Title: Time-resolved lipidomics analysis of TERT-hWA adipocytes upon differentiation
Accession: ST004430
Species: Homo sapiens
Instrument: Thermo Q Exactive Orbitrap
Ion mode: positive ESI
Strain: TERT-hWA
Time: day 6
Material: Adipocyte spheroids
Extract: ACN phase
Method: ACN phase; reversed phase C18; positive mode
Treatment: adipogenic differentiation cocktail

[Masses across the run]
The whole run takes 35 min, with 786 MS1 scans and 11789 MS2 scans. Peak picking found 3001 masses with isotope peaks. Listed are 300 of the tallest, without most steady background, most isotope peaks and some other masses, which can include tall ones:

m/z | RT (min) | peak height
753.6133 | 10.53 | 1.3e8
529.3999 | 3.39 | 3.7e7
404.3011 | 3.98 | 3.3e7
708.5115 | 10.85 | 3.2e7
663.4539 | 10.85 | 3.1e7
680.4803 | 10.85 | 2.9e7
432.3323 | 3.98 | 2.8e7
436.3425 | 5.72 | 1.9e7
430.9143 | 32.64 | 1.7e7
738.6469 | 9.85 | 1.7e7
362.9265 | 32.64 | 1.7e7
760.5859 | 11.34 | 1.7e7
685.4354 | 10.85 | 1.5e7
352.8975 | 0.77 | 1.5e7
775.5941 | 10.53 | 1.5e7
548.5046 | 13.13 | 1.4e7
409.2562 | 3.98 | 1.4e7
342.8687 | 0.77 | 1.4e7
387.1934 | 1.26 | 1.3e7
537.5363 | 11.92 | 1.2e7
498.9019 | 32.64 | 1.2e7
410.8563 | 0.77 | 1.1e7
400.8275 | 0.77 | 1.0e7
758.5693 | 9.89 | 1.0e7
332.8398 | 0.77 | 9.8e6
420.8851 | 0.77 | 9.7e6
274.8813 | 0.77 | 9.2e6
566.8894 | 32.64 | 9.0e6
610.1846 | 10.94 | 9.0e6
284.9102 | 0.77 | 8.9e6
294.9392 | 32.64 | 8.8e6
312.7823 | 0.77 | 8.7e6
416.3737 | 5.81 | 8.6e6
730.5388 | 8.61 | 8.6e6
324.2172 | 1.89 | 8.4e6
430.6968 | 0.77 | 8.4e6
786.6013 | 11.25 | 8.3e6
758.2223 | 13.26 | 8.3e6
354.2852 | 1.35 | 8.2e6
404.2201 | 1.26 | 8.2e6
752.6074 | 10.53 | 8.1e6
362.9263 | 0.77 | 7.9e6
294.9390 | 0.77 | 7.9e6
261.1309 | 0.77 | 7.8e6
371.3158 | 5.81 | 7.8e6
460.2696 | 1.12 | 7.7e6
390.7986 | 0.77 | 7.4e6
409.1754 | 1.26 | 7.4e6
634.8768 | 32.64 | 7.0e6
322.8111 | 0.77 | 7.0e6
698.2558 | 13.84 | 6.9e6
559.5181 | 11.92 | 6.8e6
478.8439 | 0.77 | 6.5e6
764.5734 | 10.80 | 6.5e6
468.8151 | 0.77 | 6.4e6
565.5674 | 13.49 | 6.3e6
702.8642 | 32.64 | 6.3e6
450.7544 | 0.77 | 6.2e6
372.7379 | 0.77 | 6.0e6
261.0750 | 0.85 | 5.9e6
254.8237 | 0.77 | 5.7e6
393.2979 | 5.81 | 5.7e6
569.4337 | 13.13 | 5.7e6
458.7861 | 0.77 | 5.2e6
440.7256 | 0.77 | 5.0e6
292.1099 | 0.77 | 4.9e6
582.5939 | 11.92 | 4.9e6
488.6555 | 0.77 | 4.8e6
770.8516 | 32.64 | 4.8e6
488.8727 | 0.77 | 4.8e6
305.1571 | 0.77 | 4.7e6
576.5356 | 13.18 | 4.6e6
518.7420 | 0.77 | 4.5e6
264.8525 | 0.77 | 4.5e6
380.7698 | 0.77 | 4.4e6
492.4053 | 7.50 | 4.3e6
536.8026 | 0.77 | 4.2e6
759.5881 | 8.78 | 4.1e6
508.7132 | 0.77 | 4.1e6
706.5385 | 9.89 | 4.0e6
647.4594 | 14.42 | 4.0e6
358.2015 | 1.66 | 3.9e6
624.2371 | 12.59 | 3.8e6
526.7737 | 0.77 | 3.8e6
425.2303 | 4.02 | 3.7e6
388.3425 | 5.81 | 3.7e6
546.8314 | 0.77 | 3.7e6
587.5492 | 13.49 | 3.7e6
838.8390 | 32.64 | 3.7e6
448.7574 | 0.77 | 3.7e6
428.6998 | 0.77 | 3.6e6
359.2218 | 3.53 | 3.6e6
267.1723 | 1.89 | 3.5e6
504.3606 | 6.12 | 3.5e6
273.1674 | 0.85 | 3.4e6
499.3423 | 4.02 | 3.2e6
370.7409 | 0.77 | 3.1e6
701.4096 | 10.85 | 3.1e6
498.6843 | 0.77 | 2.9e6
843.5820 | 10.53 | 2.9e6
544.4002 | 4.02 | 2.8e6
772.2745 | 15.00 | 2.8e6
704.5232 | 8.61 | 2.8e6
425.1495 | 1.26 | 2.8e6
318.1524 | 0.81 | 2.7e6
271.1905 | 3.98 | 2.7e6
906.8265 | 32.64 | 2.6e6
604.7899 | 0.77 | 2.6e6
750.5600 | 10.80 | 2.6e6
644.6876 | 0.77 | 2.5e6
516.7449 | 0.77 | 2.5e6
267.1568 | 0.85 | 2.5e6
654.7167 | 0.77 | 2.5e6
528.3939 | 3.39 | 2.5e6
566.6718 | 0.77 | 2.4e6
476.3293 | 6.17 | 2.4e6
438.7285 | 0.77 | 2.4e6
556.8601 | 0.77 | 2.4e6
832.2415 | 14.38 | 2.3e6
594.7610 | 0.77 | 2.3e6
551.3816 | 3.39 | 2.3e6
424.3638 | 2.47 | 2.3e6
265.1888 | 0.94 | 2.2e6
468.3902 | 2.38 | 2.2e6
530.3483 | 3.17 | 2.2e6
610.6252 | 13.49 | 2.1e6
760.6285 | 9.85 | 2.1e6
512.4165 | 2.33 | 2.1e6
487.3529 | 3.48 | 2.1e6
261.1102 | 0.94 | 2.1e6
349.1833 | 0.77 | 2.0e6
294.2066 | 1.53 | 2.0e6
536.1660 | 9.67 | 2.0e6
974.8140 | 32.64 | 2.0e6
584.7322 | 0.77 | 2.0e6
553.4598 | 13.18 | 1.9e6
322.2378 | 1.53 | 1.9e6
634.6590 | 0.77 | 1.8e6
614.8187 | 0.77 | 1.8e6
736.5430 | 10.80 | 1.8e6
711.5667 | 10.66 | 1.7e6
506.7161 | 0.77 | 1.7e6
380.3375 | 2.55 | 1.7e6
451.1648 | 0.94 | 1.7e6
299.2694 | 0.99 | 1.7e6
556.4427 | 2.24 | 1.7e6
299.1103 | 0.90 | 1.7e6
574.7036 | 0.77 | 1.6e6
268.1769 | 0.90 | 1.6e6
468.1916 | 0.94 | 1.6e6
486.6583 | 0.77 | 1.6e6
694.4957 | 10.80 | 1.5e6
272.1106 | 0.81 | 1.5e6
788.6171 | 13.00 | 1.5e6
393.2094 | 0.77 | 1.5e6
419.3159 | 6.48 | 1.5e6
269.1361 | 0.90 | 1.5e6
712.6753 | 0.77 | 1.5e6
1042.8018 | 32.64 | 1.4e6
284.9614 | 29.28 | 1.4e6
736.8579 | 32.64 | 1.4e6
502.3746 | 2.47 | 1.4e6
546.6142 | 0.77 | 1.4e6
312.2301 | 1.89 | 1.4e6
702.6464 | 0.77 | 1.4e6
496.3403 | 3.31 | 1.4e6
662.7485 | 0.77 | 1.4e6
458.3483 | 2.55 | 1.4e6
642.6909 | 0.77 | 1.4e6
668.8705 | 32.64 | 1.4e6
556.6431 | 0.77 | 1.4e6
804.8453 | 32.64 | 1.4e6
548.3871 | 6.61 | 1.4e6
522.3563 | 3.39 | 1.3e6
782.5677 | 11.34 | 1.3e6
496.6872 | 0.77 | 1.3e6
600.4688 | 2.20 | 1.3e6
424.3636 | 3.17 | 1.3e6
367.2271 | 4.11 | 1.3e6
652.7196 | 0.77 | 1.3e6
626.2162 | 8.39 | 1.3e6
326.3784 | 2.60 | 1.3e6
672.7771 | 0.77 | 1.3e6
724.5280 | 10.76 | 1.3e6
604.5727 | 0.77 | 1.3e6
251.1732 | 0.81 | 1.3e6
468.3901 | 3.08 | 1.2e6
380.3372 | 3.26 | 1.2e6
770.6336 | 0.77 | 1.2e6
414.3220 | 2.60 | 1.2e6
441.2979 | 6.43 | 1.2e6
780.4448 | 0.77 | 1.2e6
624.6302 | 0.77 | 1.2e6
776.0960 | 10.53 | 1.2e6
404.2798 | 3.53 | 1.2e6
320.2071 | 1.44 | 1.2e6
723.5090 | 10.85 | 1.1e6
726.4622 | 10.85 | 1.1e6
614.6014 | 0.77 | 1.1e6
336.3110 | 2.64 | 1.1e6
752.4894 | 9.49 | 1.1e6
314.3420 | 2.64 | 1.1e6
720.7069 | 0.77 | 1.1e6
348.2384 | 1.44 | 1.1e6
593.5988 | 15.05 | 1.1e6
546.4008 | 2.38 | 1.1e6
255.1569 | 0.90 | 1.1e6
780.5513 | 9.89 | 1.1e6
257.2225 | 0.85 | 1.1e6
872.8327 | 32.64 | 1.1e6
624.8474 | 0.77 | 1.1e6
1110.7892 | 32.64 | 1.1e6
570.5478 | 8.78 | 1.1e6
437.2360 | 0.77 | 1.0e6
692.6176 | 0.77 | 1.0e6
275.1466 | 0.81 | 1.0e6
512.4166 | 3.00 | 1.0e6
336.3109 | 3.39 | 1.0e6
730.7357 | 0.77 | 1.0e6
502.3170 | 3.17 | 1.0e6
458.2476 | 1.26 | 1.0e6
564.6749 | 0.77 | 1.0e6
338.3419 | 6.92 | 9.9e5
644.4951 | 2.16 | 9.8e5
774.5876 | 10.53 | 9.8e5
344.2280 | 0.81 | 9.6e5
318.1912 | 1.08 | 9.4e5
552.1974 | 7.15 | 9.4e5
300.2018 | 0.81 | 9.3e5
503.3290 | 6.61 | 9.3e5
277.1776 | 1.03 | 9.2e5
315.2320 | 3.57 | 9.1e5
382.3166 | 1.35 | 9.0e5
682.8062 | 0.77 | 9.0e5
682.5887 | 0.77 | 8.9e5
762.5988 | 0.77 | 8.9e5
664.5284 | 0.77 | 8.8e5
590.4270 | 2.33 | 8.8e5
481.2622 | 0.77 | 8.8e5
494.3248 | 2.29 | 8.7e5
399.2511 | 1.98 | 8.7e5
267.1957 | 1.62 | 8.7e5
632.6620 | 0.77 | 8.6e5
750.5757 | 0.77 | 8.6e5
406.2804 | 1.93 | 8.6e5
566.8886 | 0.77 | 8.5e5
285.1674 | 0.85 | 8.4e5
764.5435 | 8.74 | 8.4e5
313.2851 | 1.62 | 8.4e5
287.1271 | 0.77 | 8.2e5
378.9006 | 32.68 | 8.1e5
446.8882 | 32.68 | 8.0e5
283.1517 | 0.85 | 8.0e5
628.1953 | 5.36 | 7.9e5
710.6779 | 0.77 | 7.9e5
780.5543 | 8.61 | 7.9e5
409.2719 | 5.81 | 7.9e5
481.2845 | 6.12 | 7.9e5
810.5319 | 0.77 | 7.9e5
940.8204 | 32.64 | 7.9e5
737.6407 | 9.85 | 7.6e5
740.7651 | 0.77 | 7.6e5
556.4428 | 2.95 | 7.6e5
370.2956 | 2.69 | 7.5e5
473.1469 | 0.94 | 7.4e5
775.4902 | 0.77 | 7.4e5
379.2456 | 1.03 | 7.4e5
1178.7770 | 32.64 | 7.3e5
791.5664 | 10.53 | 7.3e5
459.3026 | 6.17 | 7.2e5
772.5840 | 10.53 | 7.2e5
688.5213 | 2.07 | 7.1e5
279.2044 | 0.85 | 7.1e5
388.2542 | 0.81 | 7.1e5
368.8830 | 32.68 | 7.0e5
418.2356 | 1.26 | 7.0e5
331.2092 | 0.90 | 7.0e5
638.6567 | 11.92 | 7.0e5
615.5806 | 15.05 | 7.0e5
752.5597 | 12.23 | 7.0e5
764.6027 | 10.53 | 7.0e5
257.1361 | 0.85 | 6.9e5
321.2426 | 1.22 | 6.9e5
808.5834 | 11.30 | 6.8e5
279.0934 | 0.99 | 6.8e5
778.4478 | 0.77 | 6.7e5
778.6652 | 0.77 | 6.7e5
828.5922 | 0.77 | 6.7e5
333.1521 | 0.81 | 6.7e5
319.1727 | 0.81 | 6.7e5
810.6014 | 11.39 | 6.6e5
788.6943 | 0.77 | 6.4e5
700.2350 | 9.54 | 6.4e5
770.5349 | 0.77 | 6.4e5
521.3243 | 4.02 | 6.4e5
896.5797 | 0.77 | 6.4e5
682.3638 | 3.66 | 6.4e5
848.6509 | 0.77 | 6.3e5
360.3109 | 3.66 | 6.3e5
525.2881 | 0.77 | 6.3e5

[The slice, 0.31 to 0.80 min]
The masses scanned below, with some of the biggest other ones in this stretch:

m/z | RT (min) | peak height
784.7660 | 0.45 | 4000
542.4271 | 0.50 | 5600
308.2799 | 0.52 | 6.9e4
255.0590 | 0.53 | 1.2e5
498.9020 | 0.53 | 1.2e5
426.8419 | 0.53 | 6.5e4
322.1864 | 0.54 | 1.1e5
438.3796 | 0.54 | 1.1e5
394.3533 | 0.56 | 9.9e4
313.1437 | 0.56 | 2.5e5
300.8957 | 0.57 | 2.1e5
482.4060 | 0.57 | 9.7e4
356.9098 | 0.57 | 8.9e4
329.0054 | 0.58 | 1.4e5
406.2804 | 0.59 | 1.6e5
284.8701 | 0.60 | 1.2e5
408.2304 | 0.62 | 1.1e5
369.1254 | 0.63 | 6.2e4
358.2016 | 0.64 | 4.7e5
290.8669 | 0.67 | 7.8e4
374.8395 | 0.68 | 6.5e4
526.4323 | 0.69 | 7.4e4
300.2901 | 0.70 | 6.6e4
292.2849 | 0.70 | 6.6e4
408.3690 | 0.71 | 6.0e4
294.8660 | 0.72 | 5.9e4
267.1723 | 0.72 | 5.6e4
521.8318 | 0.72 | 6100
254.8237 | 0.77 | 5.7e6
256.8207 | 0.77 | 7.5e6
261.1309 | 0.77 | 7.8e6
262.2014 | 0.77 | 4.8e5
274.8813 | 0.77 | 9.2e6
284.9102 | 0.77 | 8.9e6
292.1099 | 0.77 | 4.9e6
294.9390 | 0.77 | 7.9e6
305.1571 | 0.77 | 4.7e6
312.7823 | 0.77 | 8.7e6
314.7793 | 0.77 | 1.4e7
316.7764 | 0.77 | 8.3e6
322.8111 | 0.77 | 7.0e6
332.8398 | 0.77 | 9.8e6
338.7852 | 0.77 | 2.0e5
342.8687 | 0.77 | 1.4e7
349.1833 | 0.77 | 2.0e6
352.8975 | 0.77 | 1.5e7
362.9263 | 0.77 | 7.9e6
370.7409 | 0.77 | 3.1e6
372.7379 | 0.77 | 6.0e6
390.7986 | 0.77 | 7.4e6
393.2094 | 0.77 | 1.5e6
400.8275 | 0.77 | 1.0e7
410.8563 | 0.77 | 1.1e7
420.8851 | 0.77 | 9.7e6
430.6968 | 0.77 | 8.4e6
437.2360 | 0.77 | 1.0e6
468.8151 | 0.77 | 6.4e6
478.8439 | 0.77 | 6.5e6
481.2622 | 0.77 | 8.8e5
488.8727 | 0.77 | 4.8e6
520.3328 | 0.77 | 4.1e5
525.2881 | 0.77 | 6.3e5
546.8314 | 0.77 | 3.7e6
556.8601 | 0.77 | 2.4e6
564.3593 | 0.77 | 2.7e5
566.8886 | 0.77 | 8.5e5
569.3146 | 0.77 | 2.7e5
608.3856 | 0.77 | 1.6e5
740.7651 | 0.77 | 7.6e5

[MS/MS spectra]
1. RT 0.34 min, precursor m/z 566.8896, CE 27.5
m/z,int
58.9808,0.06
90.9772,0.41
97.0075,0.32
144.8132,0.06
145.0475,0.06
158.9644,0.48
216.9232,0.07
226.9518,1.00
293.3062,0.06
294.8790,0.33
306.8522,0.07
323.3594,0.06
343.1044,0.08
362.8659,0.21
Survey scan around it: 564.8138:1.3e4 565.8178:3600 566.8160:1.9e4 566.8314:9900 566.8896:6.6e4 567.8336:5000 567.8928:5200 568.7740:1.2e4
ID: Reads as salt cluster ion. Confidence 0.80.

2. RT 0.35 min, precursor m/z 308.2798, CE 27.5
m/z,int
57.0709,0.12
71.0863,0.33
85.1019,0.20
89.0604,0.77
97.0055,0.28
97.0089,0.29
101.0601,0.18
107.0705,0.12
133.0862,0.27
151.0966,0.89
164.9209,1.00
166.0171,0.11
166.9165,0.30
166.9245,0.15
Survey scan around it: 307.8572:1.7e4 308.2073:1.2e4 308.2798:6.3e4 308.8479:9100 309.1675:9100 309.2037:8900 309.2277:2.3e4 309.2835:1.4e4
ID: Likely formula C16H34O4 ([M+NH4]+, ion C16H38NO4+). Confidence 0.85. Likely class: Organooxygen compounds.
Structure candidates for C16H34O4 [M+NH4]+, most likely first: 2-[2-(2-decoxyethoxy)ethoxy]ethanol, CCCCCCCCCCOCCOCCOCCO, p=0.21; 2-[2-(2-decan-2-yloxyethoxy)ethoxy]ethanol, CCCCCCCCC(C)OCCOCCOCCO, p=0.16; 2-[2-[2-(3-methylnonoxy)ethoxy]ethoxy]ethanol, CCCCCCC(C)CCOCCOCCOCCO, p=0.03; 2-[2-(2-decan-3-yloxyethoxy)ethoxy]ethanol, CCCCCCCC(CC)OCCOCCOCCO, p=0.03; something else, p=0.57

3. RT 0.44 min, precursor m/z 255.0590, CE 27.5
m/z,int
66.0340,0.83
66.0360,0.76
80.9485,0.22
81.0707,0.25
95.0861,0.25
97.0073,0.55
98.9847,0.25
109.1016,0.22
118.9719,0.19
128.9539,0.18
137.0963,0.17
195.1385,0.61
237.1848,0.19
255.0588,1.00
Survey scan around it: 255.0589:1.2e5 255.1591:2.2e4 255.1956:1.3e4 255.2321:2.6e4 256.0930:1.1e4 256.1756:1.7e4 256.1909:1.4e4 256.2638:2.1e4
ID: By mass alone: 66.0340 C4H4N+.

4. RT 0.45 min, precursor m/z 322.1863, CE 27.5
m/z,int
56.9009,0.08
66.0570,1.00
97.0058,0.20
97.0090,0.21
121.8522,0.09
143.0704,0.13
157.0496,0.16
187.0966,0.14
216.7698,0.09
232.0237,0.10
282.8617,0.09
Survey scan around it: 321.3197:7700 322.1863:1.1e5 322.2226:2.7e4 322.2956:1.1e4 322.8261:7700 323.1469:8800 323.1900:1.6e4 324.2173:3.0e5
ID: By mass alone: 143.0704 C7H11O3+.

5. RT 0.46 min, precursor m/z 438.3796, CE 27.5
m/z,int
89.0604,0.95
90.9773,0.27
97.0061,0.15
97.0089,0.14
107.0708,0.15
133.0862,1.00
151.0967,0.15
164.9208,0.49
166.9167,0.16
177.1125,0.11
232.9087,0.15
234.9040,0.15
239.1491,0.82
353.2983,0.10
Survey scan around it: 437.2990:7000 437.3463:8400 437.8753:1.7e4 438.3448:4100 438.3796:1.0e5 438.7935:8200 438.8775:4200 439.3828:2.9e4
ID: Likely formula C23H48O6 ([M+NH4]+, ion C23H52NO6+). Confidence 0.81. Likely class: Organooxygen compounds.
Structure candidates for C23H48O6 [M+NH4]+, most likely first: 2-[2-[2-[2-(2-tridecoxyethoxy)ethoxy]ethoxy]ethoxy]ethanol, CCCCCCCCCCCCCOCCOCCOCCOCCOCCO, p=0.15; CCCCCCCCCCCC(C)OCCOCCOCCOCCOCCO (in silico), p=0.08; something else, p=0.77

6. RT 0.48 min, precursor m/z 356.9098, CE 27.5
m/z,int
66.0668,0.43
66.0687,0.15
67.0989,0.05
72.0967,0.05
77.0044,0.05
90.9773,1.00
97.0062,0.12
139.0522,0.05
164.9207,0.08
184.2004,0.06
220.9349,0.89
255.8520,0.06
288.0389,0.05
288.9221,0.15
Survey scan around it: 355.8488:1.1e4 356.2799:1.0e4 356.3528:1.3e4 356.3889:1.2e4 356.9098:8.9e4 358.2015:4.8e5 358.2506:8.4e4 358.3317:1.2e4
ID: Reads as inorganic or metal-containing ion. Confidence 0.80.

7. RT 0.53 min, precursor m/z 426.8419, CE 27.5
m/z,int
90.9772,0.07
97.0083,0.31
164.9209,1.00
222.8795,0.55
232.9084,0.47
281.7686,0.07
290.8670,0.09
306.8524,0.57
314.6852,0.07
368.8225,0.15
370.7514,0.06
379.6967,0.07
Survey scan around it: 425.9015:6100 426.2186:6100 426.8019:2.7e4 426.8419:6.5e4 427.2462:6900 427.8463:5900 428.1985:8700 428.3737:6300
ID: Reads as inorganic or metal-containing ion. Confidence 0.80.

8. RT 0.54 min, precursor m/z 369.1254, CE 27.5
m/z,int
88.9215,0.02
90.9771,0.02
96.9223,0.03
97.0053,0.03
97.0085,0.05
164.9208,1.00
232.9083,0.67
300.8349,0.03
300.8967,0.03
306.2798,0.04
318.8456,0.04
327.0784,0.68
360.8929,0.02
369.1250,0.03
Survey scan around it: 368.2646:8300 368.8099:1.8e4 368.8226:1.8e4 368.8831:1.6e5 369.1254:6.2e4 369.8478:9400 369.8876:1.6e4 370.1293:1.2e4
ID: Neutral losses: C3H6 to 327.0784. The ion is C21H22O4P+. A better scan would help confirm this. Much of the strong signal is not assigned to this ion. The spectrum may be mixed.

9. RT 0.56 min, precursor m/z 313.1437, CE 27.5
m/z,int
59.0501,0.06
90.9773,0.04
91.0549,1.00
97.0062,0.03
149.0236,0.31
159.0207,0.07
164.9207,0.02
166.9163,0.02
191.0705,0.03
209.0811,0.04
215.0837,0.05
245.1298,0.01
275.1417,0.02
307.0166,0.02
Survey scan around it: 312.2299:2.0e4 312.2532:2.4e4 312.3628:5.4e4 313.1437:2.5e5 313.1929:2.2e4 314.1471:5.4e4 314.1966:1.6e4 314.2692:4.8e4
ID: [M+H]+ of C19H20O4; probably Benzyl butyl phthalate, CCCCOC(=O)c1ccccc1C(=O)OCc1ccccc1 or a near isomer. Confidence 0.83. Likely class: Benzene and substituted derivatives.

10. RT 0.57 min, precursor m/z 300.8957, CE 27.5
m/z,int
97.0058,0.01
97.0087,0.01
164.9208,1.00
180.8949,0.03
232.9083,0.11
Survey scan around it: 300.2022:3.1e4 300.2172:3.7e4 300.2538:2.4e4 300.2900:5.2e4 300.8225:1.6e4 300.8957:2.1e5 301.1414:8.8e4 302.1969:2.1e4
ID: Reads as inorganic or metal-containing ion. Confidence 0.80.

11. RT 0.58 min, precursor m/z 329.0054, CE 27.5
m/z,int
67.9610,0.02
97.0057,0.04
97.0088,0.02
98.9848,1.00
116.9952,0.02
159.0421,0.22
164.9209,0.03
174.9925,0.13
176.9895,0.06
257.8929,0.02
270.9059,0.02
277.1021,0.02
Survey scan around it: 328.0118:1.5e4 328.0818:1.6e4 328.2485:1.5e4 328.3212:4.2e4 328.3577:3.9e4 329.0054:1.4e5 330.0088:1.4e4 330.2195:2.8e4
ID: Ion formula probably C9H19Cl3O4P+. The selected precursor is its M+2 isotope peak.

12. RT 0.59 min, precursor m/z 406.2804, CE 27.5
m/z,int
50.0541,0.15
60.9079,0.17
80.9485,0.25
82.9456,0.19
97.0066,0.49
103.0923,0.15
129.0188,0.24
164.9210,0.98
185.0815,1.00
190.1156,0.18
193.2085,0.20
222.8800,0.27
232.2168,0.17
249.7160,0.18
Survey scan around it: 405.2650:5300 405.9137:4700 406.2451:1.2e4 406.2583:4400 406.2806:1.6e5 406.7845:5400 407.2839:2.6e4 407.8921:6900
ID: Ion formula probably C20H40NO7+. Much of the strong signal is not assigned to this ion.

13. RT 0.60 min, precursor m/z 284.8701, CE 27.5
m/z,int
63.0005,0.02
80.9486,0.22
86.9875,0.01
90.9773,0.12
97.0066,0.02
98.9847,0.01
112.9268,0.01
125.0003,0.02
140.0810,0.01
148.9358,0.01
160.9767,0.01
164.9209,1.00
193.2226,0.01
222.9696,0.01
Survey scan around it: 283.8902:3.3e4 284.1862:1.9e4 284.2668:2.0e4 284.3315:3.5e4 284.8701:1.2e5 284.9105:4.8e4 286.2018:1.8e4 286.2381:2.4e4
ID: Reads as inorganic or metal-containing ion. Confidence 0.80. The spectrum may be mixed.

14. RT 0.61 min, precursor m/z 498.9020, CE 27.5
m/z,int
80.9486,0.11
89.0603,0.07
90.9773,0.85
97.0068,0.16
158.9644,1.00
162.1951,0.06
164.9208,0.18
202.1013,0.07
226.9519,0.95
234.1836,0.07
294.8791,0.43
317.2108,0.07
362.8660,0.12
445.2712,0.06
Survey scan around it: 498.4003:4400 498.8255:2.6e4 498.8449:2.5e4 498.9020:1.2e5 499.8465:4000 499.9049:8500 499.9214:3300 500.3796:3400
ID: Reads as salt cluster ion. Confidence 0.80.

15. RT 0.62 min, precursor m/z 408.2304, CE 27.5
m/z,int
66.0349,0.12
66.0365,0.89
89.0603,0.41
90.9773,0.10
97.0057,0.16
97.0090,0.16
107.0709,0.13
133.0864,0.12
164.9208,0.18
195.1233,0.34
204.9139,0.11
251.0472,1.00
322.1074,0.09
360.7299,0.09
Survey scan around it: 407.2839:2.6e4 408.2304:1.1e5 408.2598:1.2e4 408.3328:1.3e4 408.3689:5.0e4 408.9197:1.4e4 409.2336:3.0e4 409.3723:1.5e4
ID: By mass alone: 133.0864 C6H13O3+, 107.0709 C4H11O3+, 89.0603 C4H9O2+. Often a marker: 89.0603 (polyethylene glycol unit); isomers are possible.

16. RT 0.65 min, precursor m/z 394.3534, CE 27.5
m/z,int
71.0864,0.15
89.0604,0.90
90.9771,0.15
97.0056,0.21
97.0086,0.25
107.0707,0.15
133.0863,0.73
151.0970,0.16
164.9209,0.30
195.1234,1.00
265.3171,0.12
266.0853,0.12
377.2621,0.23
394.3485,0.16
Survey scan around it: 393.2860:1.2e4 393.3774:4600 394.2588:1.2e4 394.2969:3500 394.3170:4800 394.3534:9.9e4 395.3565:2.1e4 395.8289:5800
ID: Likely formula C21H44O5 ([M+NH4]+, ion C21H48NO5+). Confidence 0.85. Likely class: Organooxygen compounds. A better scan would help confirm this.
Structure candidates for C21H44O5 [M+NH4]+, most likely first: 2-[2-[2-(2-tridecoxyethoxy)ethoxy]ethoxy]ethanol, CCCCCCCCCCCCCOCCOCCOCCOCCO, p=0.18; CCCCCCCCCCCC(C)OCCOCCOCCOCCO (in silico), p=0.03; something else, p=0.79

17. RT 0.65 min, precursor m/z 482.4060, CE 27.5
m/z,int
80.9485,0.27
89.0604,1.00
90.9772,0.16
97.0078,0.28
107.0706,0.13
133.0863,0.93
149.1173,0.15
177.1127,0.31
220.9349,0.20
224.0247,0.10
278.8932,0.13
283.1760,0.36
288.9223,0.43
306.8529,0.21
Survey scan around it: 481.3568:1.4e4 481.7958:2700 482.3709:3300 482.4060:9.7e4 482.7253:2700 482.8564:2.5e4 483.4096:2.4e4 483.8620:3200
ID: Likely formula C25H52O7 ([M+NH4]+, ion C25H56NO7+). A better scan would help confirm this. Confidence 0.91.
Structure candidates for C25H52O7 [M+NH4]+, most likely first: CCCCCCCCCCCCCOCCOCCOCCOCCOCCOCCO, p=0.21; CCCCCCCCCCCC(C)OCCOCCOCCOCCOCCOCCO (in silico), p=0.05; something else, p=0.74

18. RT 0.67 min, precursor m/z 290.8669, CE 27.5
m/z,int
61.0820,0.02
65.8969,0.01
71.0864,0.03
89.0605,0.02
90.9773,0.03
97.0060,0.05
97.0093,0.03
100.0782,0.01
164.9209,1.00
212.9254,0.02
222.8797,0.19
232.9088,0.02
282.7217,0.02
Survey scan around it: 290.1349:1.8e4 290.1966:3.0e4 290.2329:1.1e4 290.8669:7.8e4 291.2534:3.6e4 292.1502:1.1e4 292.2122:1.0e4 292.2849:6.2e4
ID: Reads as inorganic or metal-containing ion. Confidence 0.80.

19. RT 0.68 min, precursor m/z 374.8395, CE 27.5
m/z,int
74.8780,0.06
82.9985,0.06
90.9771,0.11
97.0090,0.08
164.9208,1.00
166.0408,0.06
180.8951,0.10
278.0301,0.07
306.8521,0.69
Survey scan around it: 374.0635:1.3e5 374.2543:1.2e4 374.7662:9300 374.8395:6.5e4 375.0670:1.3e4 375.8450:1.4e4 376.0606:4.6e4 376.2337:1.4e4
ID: Reads as inorganic or metal-containing ion. Confidence 0.80.

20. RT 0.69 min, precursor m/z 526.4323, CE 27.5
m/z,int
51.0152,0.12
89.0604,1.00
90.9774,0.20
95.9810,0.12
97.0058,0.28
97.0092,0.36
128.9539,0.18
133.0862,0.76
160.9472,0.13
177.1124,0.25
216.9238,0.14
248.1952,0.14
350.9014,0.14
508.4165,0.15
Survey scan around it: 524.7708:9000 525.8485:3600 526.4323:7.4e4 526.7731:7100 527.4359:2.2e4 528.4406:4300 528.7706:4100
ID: Likely formula C27H56O8 ([M+NH4]+, ion C27H60NO8+). Confidence 0.86. Likely class: Organooxygen compounds. A better scan would help confirm this.
Structure candidates for C27H56O8 [M+NH4]+, most likely first: CCCCCCCCCCCCCOCCOCCOCCOCCOCCOCCOCCO, p=0.22; CC(C)CCCCCCCCCCOCCOCCOCCOCCOCCOCCOCCO, p=0.06; CCCCCCCCCCCC(C)OCCOCCOCCOCCOCCOCCOCCO (in silico), p=0.03; something else, p=0.69

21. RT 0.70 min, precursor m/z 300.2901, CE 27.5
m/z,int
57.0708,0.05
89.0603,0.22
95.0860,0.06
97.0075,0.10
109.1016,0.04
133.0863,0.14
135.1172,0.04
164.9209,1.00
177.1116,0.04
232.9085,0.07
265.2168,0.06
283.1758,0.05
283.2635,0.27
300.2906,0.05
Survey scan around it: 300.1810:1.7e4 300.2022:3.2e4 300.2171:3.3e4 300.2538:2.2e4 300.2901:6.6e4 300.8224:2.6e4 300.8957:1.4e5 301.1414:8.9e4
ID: Ion formula probably C18H38NO2+. Much of the strong signal is not assigned to this ion. The spectrum may be mixed.

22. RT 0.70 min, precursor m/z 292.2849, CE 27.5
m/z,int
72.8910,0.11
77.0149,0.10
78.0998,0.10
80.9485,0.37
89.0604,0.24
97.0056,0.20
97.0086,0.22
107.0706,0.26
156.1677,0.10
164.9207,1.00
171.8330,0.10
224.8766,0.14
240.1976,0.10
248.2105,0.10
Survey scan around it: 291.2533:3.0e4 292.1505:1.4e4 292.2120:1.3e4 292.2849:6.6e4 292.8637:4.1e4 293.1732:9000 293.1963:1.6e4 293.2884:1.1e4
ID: Ion formula probably C16H38NO3+. Much of the strong signal is not assigned to this ion.

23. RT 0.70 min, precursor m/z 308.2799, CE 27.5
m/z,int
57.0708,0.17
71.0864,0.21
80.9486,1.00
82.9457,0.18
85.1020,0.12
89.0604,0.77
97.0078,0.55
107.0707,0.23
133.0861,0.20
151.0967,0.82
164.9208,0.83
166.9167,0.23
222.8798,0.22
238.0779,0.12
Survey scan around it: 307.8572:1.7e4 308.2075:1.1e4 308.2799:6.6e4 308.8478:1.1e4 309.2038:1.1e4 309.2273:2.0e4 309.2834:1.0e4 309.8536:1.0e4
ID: Likely formula C16H34O4 ([M+NH4]+, ion C16H38NO4+). Much of the strong signal is not assigned to this ion.

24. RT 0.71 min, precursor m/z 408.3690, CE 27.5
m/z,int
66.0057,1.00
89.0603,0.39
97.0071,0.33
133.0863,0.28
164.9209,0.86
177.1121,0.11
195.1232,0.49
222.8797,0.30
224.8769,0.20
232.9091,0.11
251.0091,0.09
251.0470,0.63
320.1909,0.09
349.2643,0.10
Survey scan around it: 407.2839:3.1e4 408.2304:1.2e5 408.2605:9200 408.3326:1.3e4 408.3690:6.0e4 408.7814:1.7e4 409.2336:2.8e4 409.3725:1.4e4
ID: Ion formula probably C22H50NO5+. This spectrum alone may not be enough to confirm it. Much of the strong signal is not assigned to this ion. The spectrum may be mixed.

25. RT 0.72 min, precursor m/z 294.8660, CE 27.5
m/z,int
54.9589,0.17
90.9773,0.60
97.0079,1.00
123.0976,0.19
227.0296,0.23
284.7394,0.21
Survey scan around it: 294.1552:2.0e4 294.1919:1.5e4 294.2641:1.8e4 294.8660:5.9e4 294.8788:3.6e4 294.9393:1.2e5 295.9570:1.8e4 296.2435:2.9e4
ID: Reads as inorganic or metal-containing ion. A better scan would help confirm this. Confidence 0.78. The spectrum may be mixed.

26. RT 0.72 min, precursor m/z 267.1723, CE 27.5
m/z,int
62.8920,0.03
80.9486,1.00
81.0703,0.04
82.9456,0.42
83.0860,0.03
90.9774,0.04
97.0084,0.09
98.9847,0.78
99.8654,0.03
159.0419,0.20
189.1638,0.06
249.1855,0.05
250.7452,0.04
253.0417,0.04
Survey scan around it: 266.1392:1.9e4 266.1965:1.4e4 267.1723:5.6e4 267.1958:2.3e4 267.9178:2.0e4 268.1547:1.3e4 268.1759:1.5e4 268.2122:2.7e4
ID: The ion is C12H28O4P+. Much of the strong signal is not assigned to this ion. The spectrum may be mixed.

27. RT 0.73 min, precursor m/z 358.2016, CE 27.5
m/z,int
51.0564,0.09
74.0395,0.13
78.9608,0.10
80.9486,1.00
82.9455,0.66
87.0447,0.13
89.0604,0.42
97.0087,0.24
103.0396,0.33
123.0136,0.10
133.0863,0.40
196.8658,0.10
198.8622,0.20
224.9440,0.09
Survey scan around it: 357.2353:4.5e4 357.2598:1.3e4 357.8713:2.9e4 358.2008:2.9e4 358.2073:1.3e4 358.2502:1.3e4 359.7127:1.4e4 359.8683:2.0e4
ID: Ion formula probably C21H28NO4+. A better scan would help confirm this. Much of the strong signal is not assigned to this ion. The spectrum may be mixed.

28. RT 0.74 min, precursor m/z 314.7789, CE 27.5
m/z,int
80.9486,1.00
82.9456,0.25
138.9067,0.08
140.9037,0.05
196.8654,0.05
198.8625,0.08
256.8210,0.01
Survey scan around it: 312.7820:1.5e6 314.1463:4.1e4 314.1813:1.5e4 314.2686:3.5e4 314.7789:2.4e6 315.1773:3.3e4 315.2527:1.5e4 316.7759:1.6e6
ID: Reads as inorganic or metal-containing ion. Confidence 0.80.

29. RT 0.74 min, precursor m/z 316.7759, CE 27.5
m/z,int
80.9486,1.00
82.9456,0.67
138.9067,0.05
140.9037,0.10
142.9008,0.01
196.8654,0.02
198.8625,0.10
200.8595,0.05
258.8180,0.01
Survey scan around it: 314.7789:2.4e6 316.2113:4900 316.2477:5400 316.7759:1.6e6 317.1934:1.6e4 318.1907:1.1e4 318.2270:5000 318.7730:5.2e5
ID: Reads as inorganic or metal-containing ion. Confidence 0.80.

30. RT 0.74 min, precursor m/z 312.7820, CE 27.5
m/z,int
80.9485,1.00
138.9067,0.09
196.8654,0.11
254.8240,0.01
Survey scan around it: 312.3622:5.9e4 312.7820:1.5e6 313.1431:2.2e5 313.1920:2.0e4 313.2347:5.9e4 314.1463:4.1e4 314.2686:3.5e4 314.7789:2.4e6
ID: Reads as inorganic or metal-containing ion. Confidence 0.80.

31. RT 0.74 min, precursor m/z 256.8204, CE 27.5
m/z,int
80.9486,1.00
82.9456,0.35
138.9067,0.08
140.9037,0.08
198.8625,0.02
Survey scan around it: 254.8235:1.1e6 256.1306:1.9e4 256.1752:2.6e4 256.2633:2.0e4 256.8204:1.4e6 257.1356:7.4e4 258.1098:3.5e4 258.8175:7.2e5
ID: Reads as inorganic or metal-containing ion. Confidence 0.80.

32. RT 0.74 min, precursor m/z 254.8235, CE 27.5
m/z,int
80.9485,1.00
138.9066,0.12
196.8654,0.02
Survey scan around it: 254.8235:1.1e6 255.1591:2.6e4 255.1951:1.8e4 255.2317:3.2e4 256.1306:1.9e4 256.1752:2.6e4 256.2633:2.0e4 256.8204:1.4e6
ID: Reads as inorganic or metal-containing ion. Confidence 0.80.

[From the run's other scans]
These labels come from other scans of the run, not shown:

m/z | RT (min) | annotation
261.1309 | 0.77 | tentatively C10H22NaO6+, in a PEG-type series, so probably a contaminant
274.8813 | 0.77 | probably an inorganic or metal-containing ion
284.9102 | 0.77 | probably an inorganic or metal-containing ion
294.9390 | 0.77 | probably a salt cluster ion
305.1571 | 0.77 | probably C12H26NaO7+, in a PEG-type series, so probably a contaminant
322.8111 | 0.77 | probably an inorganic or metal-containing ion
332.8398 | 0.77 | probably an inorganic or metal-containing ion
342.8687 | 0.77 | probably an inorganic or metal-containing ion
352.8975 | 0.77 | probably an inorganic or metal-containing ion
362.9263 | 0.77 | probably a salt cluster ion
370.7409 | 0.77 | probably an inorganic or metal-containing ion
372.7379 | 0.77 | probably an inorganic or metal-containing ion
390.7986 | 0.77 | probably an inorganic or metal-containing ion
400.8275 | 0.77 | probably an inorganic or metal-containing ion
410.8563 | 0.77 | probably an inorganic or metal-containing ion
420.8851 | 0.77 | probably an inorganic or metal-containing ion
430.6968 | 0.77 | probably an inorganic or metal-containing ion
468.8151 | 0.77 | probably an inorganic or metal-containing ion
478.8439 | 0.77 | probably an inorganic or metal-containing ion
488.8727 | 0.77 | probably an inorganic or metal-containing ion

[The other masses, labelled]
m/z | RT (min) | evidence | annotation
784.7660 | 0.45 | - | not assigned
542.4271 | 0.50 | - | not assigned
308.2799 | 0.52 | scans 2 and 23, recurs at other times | probably C16H34O4 [M+NH4]+ (perhaps background, or a peak's tail)
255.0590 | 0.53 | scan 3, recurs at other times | not assigned (perhaps background, or a peak's tail)
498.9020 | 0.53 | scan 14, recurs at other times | probably a salt cluster ion (perhaps background, or a peak's tail)
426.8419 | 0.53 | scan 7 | probably an inorganic or metal-containing ion
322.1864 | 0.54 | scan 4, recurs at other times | not assigned (perhaps background, or a peak's tail)
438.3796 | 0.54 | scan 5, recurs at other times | probably C23H48O6 [M+NH4]+ (perhaps background, or a peak's tail)
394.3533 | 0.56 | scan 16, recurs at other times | probably C21H44O5 [M+NH4]+ (perhaps background, or a peak's tail)
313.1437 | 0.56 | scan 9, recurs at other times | likely Benzyl butyl phthalate or an isomer, C19H20O4 [M+H]+, usually a lab contaminant (perhaps background, or a peak's tail)
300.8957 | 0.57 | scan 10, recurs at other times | probably an inorganic or metal-containing ion (perhaps background, or a peak's tail)
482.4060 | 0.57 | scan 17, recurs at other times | probably C25H52O7 [M+NH4]+ (perhaps background, or a peak's tail)
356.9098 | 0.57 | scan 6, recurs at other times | probably an inorganic or metal-containing ion (perhaps background, or a peak's tail)
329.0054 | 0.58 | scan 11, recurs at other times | perhaps an isotope peak of C9H19Cl3O4P+ (perhaps background, or a peak's tail)
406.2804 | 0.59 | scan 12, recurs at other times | tentatively C20H40NO7+ (the spectrum may be mixed) (perhaps background, or a peak's tail)
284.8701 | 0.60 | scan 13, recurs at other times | probably an inorganic or metal-containing ion (perhaps background, or a peak's tail)
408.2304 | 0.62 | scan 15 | not assigned
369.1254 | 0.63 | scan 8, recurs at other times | probably C21H22O4P+ (the spectrum may be mixed) (perhaps background, or a peak's tail)
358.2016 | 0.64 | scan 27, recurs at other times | tentatively C21H28NO4+ (the spectrum may be mixed) (perhaps background, or a peak's tail)
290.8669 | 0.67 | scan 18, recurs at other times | probably an inorganic or metal-containing ion (perhaps background, or a peak's tail)
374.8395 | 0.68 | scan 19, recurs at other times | probably an inorganic or metal-containing ion (perhaps background, or a peak's tail)
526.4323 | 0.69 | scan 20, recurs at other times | probably C27H56O8 [M+NH4]+ (perhaps background, or a peak's tail)
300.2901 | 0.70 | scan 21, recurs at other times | tentatively C18H38NO2+ (the spectrum may be mixed) (perhaps background, or a peak's tail)
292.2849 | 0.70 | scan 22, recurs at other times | tentatively C16H38NO3+ (the spectrum may be mixed) (perhaps background, or a peak's tail)
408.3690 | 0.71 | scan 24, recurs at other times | tentatively C22H50NO5+ (the spectrum may be mixed) (perhaps background, or a peak's tail)
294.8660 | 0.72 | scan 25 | probably an inorganic or metal-containing ion
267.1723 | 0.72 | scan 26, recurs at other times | probably C12H28O4P+ (the spectrum may be mixed) (perhaps background, or a peak's tail)
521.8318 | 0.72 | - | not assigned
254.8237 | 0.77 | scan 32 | probably an inorganic or metal-containing ion
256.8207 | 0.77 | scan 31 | probably an inorganic or metal-containing ion
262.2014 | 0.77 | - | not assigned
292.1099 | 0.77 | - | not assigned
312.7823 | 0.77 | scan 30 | probably an inorganic or metal-containing ion
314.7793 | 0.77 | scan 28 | probably an inorganic or metal-containing ion
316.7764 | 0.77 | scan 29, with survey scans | probably an isotope peak of 314.7793
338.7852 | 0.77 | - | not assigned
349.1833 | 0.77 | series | likely a PEG-type polymer or detergent, in a series with steps of C2H4O
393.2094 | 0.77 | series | likely a PEG-type polymer or detergent, in a series with steps of C2H4O
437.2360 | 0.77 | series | likely a PEG-type polymer or detergent, in a series with steps of C2H4O
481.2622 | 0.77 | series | likely a PEG-type polymer or detergent, in a series with steps of C2H4O
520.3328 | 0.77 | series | likely a PEG-type polymer or detergent, in a series with steps of C2H4O
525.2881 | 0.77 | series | likely a PEG-type polymer or detergent, in a series with steps of C2H4O
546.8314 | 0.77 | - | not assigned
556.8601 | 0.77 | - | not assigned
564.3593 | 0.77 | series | likely a PEG-type polymer or detergent, in a series with steps of C2H4O
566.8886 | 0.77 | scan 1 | probably a salt cluster ion
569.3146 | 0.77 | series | likely a PEG-type polymer or detergent, in a series with steps of C2H4O
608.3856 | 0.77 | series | likely a PEG-type polymer or detergent, in a series with steps of C2H4O
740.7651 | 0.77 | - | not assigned